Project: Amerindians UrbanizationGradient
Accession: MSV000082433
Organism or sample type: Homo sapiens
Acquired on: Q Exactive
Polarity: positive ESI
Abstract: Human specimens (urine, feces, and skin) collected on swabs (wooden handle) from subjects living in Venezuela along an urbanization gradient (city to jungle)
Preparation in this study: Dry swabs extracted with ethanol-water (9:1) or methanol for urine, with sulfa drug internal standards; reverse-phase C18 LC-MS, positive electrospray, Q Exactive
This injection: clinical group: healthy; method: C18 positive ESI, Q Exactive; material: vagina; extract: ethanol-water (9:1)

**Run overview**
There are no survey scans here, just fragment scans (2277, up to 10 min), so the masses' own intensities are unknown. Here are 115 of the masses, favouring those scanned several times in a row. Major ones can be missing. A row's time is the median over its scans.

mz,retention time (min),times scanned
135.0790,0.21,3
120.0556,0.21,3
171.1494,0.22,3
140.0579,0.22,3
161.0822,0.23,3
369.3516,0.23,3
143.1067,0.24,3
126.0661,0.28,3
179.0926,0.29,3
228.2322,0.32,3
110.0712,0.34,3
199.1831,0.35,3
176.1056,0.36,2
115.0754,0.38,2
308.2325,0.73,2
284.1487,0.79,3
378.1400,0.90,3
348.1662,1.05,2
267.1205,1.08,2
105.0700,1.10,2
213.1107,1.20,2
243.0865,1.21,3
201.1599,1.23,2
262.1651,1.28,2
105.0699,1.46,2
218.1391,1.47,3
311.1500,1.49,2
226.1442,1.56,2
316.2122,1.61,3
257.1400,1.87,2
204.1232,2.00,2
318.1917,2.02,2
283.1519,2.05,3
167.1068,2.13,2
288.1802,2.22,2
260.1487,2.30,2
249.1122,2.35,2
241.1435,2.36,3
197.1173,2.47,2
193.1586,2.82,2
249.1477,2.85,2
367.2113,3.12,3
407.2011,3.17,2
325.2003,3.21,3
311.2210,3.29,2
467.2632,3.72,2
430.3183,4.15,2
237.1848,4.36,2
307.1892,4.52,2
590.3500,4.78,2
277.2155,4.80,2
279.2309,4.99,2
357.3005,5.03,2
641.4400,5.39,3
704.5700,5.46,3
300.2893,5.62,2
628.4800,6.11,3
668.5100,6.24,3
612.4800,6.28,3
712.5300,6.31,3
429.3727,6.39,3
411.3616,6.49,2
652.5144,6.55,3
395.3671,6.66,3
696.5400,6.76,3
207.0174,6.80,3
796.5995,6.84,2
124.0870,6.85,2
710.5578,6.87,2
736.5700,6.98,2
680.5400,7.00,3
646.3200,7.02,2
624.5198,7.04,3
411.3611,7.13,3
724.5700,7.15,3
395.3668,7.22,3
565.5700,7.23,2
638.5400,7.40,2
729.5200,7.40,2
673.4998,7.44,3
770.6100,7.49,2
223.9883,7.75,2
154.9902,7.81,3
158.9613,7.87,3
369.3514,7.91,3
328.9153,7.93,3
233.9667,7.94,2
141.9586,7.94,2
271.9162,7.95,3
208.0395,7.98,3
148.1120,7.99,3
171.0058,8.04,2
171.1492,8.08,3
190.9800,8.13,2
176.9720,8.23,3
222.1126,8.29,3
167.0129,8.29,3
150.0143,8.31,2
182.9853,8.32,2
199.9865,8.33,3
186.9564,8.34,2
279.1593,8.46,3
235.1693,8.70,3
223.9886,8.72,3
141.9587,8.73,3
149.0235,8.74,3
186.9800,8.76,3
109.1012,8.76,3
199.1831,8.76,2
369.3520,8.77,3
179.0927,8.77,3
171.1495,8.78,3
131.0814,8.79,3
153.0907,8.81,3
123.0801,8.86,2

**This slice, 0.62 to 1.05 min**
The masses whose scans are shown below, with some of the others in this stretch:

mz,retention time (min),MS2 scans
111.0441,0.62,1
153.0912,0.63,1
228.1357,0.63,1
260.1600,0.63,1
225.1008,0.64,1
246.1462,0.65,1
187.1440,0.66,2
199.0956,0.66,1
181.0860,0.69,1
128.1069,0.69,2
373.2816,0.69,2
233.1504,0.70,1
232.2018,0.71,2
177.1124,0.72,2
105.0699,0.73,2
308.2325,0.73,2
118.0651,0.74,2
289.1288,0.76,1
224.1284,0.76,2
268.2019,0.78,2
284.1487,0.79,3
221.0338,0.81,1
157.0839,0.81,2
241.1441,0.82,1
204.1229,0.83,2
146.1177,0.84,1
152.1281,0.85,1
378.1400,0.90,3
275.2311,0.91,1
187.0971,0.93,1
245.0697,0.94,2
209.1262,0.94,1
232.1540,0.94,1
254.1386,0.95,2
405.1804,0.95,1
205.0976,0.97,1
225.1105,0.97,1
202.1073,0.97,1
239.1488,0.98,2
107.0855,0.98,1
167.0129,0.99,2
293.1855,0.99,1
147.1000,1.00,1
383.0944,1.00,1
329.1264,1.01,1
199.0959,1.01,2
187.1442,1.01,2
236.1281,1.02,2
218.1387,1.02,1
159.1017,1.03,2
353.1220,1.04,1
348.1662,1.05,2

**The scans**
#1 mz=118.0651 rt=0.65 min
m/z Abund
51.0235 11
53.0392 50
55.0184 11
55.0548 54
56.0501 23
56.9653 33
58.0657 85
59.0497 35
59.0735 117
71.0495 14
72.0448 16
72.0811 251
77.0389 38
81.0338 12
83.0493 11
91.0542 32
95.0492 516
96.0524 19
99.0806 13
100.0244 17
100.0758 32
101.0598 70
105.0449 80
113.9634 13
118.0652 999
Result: Ion formula C8H8N+; adduct and structure open.

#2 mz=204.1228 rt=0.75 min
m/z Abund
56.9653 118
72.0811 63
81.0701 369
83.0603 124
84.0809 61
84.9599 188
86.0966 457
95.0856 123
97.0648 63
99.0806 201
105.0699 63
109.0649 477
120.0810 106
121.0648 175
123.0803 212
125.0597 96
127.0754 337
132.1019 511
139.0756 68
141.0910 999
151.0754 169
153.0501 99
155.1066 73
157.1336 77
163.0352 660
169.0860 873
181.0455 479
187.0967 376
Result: Ion formula C9H18NO4+; adduct and structure open.
Peaks:
81.0701 = C6H9+ (C3H9NO4 lost)
95.0856 = C7H11+ (C2H7NO4 lost)
97.0648 = C6H9O+ (C3H9NO3 lost)
99.0806 = C6H11O+ (C3H7NO3 lost)
105.0699 = C8H9+
109.0649 = C7H9O+
121.0648 = C8H9O+
125.0597 = C7H9O2+
127.0754 = C7H11O2+ (C2H7NO2 lost)
139.0756 = C8H11O2+
141.0910 = C8H13O2+ (CH5NO2 lost)
151.0754 = C9H11O2+ (2 H2O + NH3 lost)
169.0860 = C9H13O3+ (H2O + NH3 lost)
187.0967 = C9H15O4+ (NH3 lost)

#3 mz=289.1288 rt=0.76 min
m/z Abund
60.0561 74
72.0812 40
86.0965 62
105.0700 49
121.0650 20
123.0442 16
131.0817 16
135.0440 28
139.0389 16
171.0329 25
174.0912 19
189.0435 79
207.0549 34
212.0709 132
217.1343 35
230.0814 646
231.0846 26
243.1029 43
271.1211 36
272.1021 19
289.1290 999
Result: Ion formula probably C14H17N4O3+.
Peaks:
72.0812 = C4H10N+
86.0965 = C5H12N+
105.0700 = C8H9+ (C6H8N4O3 lost)
135.0440 = C8H7O2+ (C6H10N4O lost)
207.0549 = C13H7N2O+
212.0709 = C13H10NO2+ (CH7N3O lost)
217.1343 = C13H17N2O+ (CN2O2 lost)
230.0814 = C13H12NO3+ (CH5N3 lost)
289.1290 = C14H17N4O3+ precursor

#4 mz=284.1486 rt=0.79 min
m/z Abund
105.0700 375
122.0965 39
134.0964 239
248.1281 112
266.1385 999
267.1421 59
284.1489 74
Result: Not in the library, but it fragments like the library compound (OCC(O)C(O)C(O)C(CO)NCCc1ccccc1) offset by -2.0157 = -H2. Formula C14H21NO5, [M+H]+. Reads as two fewer hydrogens (one more ring or double bond).
Peaks:
105.0700 = C8H9+ (C6H13NO5 lost)
122.0965 = C8H12N+ (C6H10O5 lost)
134.0964 = C9H12N+ (C5H10O5 lost)
248.1281 = C14H18NO3+ (2 H2O lost)
266.1385 = C14H20NO4+ (H2O lost)
284.1489 = C14H22NO5+ precursor

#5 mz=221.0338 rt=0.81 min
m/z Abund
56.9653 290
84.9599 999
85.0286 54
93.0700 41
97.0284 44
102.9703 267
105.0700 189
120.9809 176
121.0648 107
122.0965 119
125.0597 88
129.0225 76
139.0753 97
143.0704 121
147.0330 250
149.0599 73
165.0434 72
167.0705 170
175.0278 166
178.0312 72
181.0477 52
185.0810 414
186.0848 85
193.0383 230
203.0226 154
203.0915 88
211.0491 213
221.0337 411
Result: Likely calcium adduct ion: CaC6H13O6+.

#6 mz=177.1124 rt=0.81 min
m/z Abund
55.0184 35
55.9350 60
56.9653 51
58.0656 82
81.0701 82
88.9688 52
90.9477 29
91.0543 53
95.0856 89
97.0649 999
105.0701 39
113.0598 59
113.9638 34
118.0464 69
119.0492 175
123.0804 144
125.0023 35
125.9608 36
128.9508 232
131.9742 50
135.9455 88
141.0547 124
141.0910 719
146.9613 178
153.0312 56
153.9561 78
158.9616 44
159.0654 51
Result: Likely formula C8H16O4 ([M+H]+, ion C8H17O4+).
Candidates for C8H16O4 [M+H]+, with the chance of each:
CC(O)C1(O)CCC(O)OC1C (in silico) (0.18)
2,3-Dihydropyrenophorolic acid, CC(O)CCC(O)CCC(=O)O (0.04)
other (0.78)
Peaks:
81.0701 = C6H9+
91.0543 = C7H7+
95.0856 = C7H11+
97.0649 = C6H9O+
113.0598 = C6H9O2+
141.0910 = C8H13O2+ (2 H2O lost)

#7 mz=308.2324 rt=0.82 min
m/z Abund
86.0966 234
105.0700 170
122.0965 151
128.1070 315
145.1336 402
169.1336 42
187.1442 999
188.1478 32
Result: Formula candidates: C17H30N3O2+ 0.64. If right, neutral C17H29N3O2, [M+H]+. Under C17H30N3O2+: fragment formulas: 187.1442 C9H19N2O2+, 169.1336 C9H17N2O+, 145.1336 C7H17N2O+, 128.1070 C7H14NO+, 122.0965 C8H12N+, 105.0700 C8H9+, 86.0966 C5H12N+.

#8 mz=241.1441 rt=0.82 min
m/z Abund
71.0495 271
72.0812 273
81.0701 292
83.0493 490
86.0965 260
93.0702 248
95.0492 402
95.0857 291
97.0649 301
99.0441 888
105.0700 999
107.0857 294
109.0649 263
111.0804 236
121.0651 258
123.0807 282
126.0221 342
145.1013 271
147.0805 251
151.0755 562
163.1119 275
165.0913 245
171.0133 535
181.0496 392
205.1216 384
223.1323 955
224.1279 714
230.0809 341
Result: Neutral losses: C6H10O4 to 95.0857. Small ions: 121.0651 C8H9O+, 107.0857 C8H11+, 105.0700 C8H9+, 95.0857 C7H11+, 93.0702 C7H9+, 86.0965 C5H12N+, 83.0493 C5H7O+, 81.0701 C6H9+, 72.0812 C4H10N+, 71.0495 C4H7O+. Commonly read as 86.0965 (leucine or isoleucine immonium), though other structures fit.

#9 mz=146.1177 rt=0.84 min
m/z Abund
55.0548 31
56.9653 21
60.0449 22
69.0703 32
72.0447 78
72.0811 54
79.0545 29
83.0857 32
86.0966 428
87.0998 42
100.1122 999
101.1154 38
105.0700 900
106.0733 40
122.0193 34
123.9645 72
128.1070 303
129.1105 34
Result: Ion formula C7H16NO2+; adduct and structure open.
Peaks:
72.0447 = C3H6NO+ (C4H10O lost)
72.0811 = C4H10N+ (C3H6O2 lost)
86.0966 = C5H12N+ (C2H4O2 lost)
100.1122 = C6H14N+ (CH2O2 lost)
128.1070 = C7H14NO+ (H2O lost)

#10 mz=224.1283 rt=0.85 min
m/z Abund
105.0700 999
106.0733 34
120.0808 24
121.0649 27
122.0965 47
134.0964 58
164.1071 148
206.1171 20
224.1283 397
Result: Ion formula C12H18NO3+; adduct and structure open.
Peaks:
105.0700 = C8H9+ (C4H9NO3 lost)
122.0965 = C8H12N+ (C4H6O3 lost)
134.0964 = C9H12N+ (C3H6O3 lost)
164.1071 = C10H14NO+ (C2H4O2 lost)
224.1283 = C12H18NO3+ precursor

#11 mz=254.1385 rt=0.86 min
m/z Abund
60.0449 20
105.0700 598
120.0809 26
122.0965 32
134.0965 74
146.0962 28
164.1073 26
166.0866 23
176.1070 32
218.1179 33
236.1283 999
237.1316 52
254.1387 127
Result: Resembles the [M+H]+ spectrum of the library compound (OCC(O)C(O)C(O)CNCCc1ccccc1, m/z 256.1543); the precursor differs by -H2. Likely C13H19NO4, observed as [M+H]+. Reads as two fewer hydrogens (one more ring or double bond). The formula is firmer than the structure.
Peaks:
105.0700 = C8H9+ (C5H11NO4 lost)
120.0809 = C8H10N+ (C5H10O4 lost)
122.0965 = C8H12N+ (C5H8O4 lost)
134.0965 = C9H12N+ (C4H8O4 lost)
146.0962 = C10H12N+ (C3H8O4 lost)
164.1073 = C10H14NO+ (C3H6O3 lost)
218.1179 = C13H16NO2+ (2 H2O lost)
236.1283 = C13H18NO3+ (H2O lost)
254.1387 = C13H20NO4+ precursor

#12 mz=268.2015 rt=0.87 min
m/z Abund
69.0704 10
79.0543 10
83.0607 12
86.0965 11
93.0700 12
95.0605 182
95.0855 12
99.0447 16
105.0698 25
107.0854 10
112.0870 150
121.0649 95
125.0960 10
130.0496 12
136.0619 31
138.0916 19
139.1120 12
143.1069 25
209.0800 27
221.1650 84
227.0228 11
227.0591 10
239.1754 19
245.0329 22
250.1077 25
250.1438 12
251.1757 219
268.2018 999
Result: Likely formula C14H25N3O2 ([M+H]+, ion C14H26N3O2+).
Peaks:
69.0704 = C5H9+ (C9H17N3O2 lost)
79.0543 = C6H7+ (C8H19N3O2 lost)
83.0607 = C4H7N2+ (C10H19NO2 lost)
86.0965 = C5H12N+ (C9H14N2O2 lost)
93.0700 = C7H9+ (C7H17N3O2 lost)
95.0605 = C5H7N2+ (C9H19NO2 lost)
95.0855 = C7H11+ (C7H15N3O2 lost)
99.0447 = C5H7O2+ (C9H19N3 lost)
105.0698 = C8H9+ (C6H17N3O2 lost)
107.0854 = C8H11+ (C6H15N3O2 lost)
112.0870 = C5H10N3+ (C9H16O2 lost)
121.0649 = C8H9O+ (C6H17N3O lost)
138.0916 = C8H12NO+ (C6H14N2O lost)
139.1120 = C9H15O+ (C5H11N3O lost)
143.1069 = C8H15O2+ (C6H11N3 lost)
221.1650 = C13H21N2O+ (CH5NO lost)
239.1754 = C13H23N2O2+ (CH3N lost)
251.1757 = C14H23N2O2+ (NH3 lost)
268.2018 = C14H26N3O2+ precursor

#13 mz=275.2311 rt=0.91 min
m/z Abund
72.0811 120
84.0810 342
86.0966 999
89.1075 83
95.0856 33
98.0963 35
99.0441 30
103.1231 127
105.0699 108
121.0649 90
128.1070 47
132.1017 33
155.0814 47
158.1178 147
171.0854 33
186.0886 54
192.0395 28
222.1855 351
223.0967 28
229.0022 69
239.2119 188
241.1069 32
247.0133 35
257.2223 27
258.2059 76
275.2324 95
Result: Likely formula C14H30N2O3 ([M+H]+, ion C14H31N2O3+).
Peaks:
72.0811 = C4H10N+
84.0810 = C5H10N+ (C9H21NO3 lost)
86.0966 = C5H12N+ (C9H19NO3 lost)
89.1075 = C4H13N2+ (C10H18O3 lost)
103.1231 = C5H15N2+ (C9H16O3 lost)
105.0699 = C8H9+
121.0649 = C8H9O+
128.1070 = C7H14NO+ (C7H17NO2 lost)
158.1178 = C8H16NO2+ (C6H15NO lost)
222.1855 = C14H24NO+ (2 H2O + NH3 lost)
239.2119 = C14H27N2O+ (2 H2O lost)
258.2059 = C14H28NO3+ (NH3 lost)
275.2324 = C14H31N2O3+ precursor

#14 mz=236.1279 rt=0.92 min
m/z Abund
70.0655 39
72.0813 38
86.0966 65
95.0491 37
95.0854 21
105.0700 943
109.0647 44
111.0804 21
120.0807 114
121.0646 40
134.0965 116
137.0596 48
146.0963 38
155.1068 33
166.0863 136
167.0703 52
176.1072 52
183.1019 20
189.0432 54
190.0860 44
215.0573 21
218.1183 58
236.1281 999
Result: Comes out with scan 11, and the two masses fit one molecule, C13H19NO4, as [M+H]+ there and [M+H-H2O]+ here. That would make the ion C13H18NO3+.
Peaks:
70.0655 = C4H8N+ (C9H10O3 lost)
86.0966 = C5H12N+ (C8H6O3 lost)
105.0700 = C8H9+ (C5H9NO3 lost)
109.0647 = C7H9O+ (C6H9NO2 lost)
120.0807 = C8H10N+ (C5H8O3 lost)
121.0646 = C8H9O+ (C5H9NO2 lost)
134.0965 = C9H12N+ (C4H6O3 lost)
137.0596 = C8H9O2+ (C5H9NO lost)
146.0963 = C10H12N+ (C3H6O3 lost)
166.0863 = C9H12NO2+ (C4H6O lost)
167.0703 = C9H11O3+ (C4H7N lost)
176.1072 = C11H14NO+ (C2H4O2 lost)
190.0860 = C11H12NO2+ (C2H6O lost)
218.1183 = C13H16NO2+ (H2O lost)
236.1281 = C13H18NO3+ precursor

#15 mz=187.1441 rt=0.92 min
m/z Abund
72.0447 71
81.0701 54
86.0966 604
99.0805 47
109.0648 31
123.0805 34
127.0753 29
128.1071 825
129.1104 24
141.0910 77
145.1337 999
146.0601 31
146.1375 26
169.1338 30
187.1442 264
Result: Level 2: N-(5-acetamidopentyl)acetamide | C9H18N2O2 | [M+H]+ | CC(=O)NCCCCCNC(C)=O.
Peaks:
72.0447 = C3H6NO+ (C6H13NO lost)
86.0966 = C5H12N+ (C4H7NO2 lost)
128.1071 = C7H14NO+ (C2H5NO lost)
145.1337 = C7H17N2O+ (C2H2O lost)
169.1338 = C9H17N2O+ (H2O lost)
187.1442 = C9H19N2O2+ precursor

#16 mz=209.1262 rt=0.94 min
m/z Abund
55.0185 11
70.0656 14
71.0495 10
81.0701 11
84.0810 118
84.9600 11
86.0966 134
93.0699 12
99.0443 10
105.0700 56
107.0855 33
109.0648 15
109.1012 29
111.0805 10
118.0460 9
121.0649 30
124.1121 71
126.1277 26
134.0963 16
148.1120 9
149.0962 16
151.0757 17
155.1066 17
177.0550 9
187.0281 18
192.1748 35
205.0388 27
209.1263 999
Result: Appears at about the same time as scan 15, and the two masses fit one molecule, C9H18N2O2, as [M+H]+ there and [M+Na]+ here. Tentatively N-(5-acetamidopentyl)acetamide, CC(=O)NCCCCCNC(C)=O (C9H18N2O2, [M+Na]+). This ion alone may not settle the call.
Peaks:
55.0185 = C3H3O+ (C6H15N2NaO lost)
70.0656 = C4H8N+ (C5H10NNaO2 lost)
71.0495 = C4H7O+ (C5H11N2NaO lost)
81.0701 = C6H9+ (C3H9N2NaO2 lost)
84.0810 = C5H10N+ (C4H8NNaO2 lost)
86.0966 = C5H12N+ (C4H6NNaO2 lost)
93.0699 = C7H9+
99.0443 = C5H7O2+ (C4H11N2Na lost)
105.0700 = C8H9+
107.0855 = C8H11+
109.0648 = C7H9O+
109.1012 = C8H13+ (CH5N2NaO2 lost)
111.0805 = C7H11O+ (C2H7N2NaO lost)
121.0649 = C8H9O+
124.1121 = C8H14N+ (CH4NNaO2 lost)
126.1277 = C8H16N+ (CH2NNaO2 lost)
134.0963 = C9H12N+
155.1066 = C9H15O2+ (H3N2Na lost)
209.1263 = C9H18N2NaO2+ precursor

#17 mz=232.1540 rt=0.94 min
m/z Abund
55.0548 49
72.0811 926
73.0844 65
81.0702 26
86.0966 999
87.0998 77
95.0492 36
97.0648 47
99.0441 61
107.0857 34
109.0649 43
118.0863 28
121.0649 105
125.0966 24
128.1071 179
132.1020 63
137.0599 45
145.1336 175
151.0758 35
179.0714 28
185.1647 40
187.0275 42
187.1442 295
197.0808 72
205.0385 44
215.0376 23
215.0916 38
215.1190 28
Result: Ion formula C11H22NO4+; adduct and structure open.
Peaks:
55.0548 = C4H7+ (C7H15NO4 lost)
72.0811 = C4H10N+ (C7H12O4 lost)
86.0966 = C5H12N+ (C6H10O4 lost)
97.0648 = C6H9O+ (C5H13NO3 lost)
99.0441 = C5H7O2+ (C6H15NO2 lost)
109.0649 = C7H9O+
121.0649 = C8H9O+
128.1071 = C7H14NO+ (C4H8O3 lost)
132.1020 = C6H14NO2+ (C5H8O2 lost)
137.0599 = C8H9O2+

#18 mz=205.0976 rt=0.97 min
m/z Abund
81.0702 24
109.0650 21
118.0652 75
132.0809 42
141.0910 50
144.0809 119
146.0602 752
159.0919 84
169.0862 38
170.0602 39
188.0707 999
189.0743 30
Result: [M+H]+ of Tryptophan (C11H12N2O2); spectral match. NC(Cc1c[nH]c2ccccc12)C(=O)O Ambiguous: O=C(O)CNCc1c[nH]c2ccccc12 fits too.
Peaks:
118.0652 = C8H8N+ (C3H5NO2 lost)
132.0809 = C9H10N+ (C2H3NO2 lost)
144.0809 = C10H10N+ (CH3NO2 lost)
146.0602 = C9H8NO+ (C2H5NO lost)
159.0919 = C10H11N2+ (CH2O2 lost)
170.0602 = C11H8NO+ (H2O + NH3 lost)
188.0707 = C11H10NO2+ (NH3 lost)

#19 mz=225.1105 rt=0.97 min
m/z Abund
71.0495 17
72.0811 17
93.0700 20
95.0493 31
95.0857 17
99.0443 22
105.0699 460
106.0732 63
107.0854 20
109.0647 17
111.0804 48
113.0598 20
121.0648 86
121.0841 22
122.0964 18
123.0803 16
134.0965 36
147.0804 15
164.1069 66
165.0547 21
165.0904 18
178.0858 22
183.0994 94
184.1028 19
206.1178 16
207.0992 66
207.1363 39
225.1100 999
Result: Ion formula probably C10H18NaO4+. A better scan would help confirm this.
Peaks:
93.0700 = C7H9+
95.0493 = C6H7O+
99.0443 = C5H7O2+ (C5H11NaO2 lost)
105.0699 = C8H9+
107.0854 = C8H11+
111.0804 = C7H11O+ (C3H7NaO3 lost)
113.0598 = C6H9O2+ (C4H9NaO2 lost)
121.0648 = C8H9O+
183.0994 = C8H16NaO3+ (C2H2O lost)
207.0992 = C10H16NaO3+ (H2O lost)
225.1100 = C10H18NaO4+ precursor

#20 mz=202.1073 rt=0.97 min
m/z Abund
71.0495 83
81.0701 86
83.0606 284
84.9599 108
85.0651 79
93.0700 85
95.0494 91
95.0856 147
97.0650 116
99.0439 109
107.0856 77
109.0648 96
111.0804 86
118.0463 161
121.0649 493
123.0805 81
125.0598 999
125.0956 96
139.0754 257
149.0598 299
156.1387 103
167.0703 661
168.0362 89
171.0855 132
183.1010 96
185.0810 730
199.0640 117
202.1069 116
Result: Likely formula C9H12O4 ([M+NH4]+, ion C9H16NO4+).
Peaks:
71.0495 = C4H7O+ (C5H9NO3 lost)
81.0701 = C6H9+ (C3H7NO4 lost)
93.0700 = C7H9+ (C2H7NO4 lost)
95.0494 = C6H7O+ (C3H9NO3 lost)
95.0856 = C7H11+ (C2H5NO4 lost)
97.0650 = C6H9O+ (C3H7NO3 lost)
99.0439 = C5H7O2+ (C4H9NO2 lost)
107.0856 = C8H11+ (CH5NO4 lost)
109.0648 = C7H9O+ (C2H7NO3 lost)
111.0804 = C7H11O+ (C2H5NO3 lost)
121.0649 = C8H9O+
125.0598 = C7H9O2+ (C2H7NO2 lost)
139.0754 = C8H11O2+ (CH5NO2 lost)
149.0598 = C9H9O2+ (2 H2O + NH3 lost)
167.0703 = C9H11O3+ (H2O + NH3 lost)
185.0810 = C9H13O4+ (NH3 lost)
202.1069 = C9H16NO4+ precursor

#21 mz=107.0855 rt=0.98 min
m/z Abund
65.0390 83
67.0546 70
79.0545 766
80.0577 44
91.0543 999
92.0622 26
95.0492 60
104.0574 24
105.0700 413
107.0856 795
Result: Ion formula C8H11+; adduct and structure open.
Peaks:
65.0390 = C5H5+ (C3H6 lost)
67.0546 = C5H7+ (C3H4 lost)
79.0545 = C6H7+ (C2H4 lost)
91.0543 = C7H7+ (CH4 lost)
107.0856 = C8H11+ precursor

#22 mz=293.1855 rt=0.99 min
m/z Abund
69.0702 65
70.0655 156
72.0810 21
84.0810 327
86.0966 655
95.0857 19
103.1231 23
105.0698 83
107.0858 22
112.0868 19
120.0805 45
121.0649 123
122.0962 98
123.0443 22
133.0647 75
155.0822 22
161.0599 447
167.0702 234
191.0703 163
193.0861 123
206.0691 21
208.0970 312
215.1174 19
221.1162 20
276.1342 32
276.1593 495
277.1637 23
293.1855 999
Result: Ion formula C16H25N2O3+; adduct and structure open.
Peaks:
69.0702 = C5H9+
70.0655 = C4H8N+
84.0810 = C5H10N+
86.0966 = C5H12N+
105.0698 = C8H9+ (C8H16N2O3 lost)
120.0805 = C8H10N+ (C8H15NO3 lost)
121.0649 = C8H9O+ (C8H16N2O2 lost)
122.0962 = C8H12N+ (C8H13NO3 lost)
133.0647 = C9H9O+ (C7H16N2O2 lost)
161.0599 = C10H9O2+ (C6H16N2O lost)
167.0702 = C9H11O3+ (C7H14N2 lost)
191.0703 = C11H11O3+ (C5H14N2 lost)
193.0861 = C11H13O3+ (C5H12N2 lost)
208.0970 = C11H14NO3+ (C5H11N lost)
276.1593 = C16H22NO3+ (NH3 lost)
293.1855 = C16H25N2O3+ precursor

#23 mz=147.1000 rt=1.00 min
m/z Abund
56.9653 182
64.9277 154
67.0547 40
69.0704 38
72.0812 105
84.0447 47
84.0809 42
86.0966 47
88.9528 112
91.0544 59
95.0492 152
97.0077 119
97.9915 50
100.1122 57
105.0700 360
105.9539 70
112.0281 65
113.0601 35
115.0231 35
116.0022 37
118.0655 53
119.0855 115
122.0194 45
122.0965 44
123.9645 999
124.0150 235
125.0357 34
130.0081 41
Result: Small ions: 72.0812 C4H10N+.

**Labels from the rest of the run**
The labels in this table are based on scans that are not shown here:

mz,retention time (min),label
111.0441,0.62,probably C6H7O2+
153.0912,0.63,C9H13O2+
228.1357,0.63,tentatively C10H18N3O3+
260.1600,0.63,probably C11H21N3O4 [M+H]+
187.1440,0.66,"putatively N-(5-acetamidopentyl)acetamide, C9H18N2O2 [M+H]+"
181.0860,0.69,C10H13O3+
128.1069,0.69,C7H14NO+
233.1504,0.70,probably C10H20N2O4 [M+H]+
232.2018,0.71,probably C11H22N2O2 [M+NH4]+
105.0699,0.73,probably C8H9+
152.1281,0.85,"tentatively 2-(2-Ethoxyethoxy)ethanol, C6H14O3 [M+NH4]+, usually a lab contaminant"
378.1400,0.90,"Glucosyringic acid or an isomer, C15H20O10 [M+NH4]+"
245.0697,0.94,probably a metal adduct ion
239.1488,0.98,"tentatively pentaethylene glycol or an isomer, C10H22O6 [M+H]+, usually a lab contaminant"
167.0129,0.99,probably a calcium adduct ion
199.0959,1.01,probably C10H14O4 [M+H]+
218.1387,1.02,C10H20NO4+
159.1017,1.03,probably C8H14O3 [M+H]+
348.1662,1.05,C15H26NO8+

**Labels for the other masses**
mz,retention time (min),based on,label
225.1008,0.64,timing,probably [M+K]+ of the molecule that gives 187.1440 (putatively N-(5-acetamidopentyl)acetamide)
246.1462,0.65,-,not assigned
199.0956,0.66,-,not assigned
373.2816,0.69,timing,probably [2M+H]+ of the molecule that gives 187.1440 (putatively N-(5-acetamidopentyl)acetamide)
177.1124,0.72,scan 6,probably C8H16O4 [M+H]+
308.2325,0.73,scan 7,not assigned
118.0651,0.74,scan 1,probably C8H8N+
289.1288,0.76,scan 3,tentatively C14H17N4O3+
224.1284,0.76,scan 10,C12H18NO3+
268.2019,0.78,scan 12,probably C14H25N3O2 [M+H]+
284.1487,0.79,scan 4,probably C14H21NO5 [M+H]+
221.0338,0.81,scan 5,probably a calcium adduct ion
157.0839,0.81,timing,"probably [M+Na]+ of the molecule that gives 152.1281 (tentatively 2-(2-Ethoxyethoxy)ethanol), usually a lab contaminant"
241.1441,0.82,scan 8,not assigned
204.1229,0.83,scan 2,C9H18NO4+
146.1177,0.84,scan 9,C7H16NO2+
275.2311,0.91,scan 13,probably C14H30N2O3 [M+H]+
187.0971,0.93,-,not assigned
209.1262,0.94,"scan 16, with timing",probably [M+Na]+ of the molecule that gives 187.1442 (putatively N-(5-acetamidopentyl)acetamide)
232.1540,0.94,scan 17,C11H22NO4+
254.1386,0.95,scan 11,probably C13H19NO4 [M+H]+
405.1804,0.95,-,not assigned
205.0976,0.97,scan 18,"putatively Tryptophan or an isomer, C11H12N2O2 [M+H]+"
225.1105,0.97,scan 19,tentatively C10H18NaO4+
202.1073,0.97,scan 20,probably C9H12O4 [M+NH4]+
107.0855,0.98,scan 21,C8H11+
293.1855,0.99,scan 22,C16H25N2O3+
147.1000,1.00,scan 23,not assigned
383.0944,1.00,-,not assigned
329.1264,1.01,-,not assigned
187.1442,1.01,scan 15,"putatively N-(5-acetamidopentyl)acetamide, C9H18N2O2 [M+H]+"
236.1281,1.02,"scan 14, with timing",probably [M+H-H2O]+ of the molecule that gives 254.1386 (C13H19NO4)
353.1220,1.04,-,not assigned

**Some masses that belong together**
- At 0.66 min, 3 masses probably come from one molecule, putatively N-(5-acetamidopentyl)acetamide (C9H18N2O2): 187.1440 [M+H]+, 225.1008 [M+K]+ and 373.2816 [2M+H]+.
- At 0.85 min, 2 masses probably come from one molecule, tentatively 2-(2-Ethoxyethoxy)ethanol (C6H14O3), usually a lab contaminant: 152.1281 [M+NH4]+ and 157.0839 [M+Na]+.
- At 0.95 min, 2 masses probably come from one molecule, C13H19NO4: 254.1386 [M+H]+ and 236.1281 [M+H-H2O]+.
- At 1.01 min, 2 masses probably come from one molecule, putatively N-(5-acetamidopentyl)acetamide (C9H18N2O2): 187.1442 [M+H]+ and 209.1262 [M+Na]+.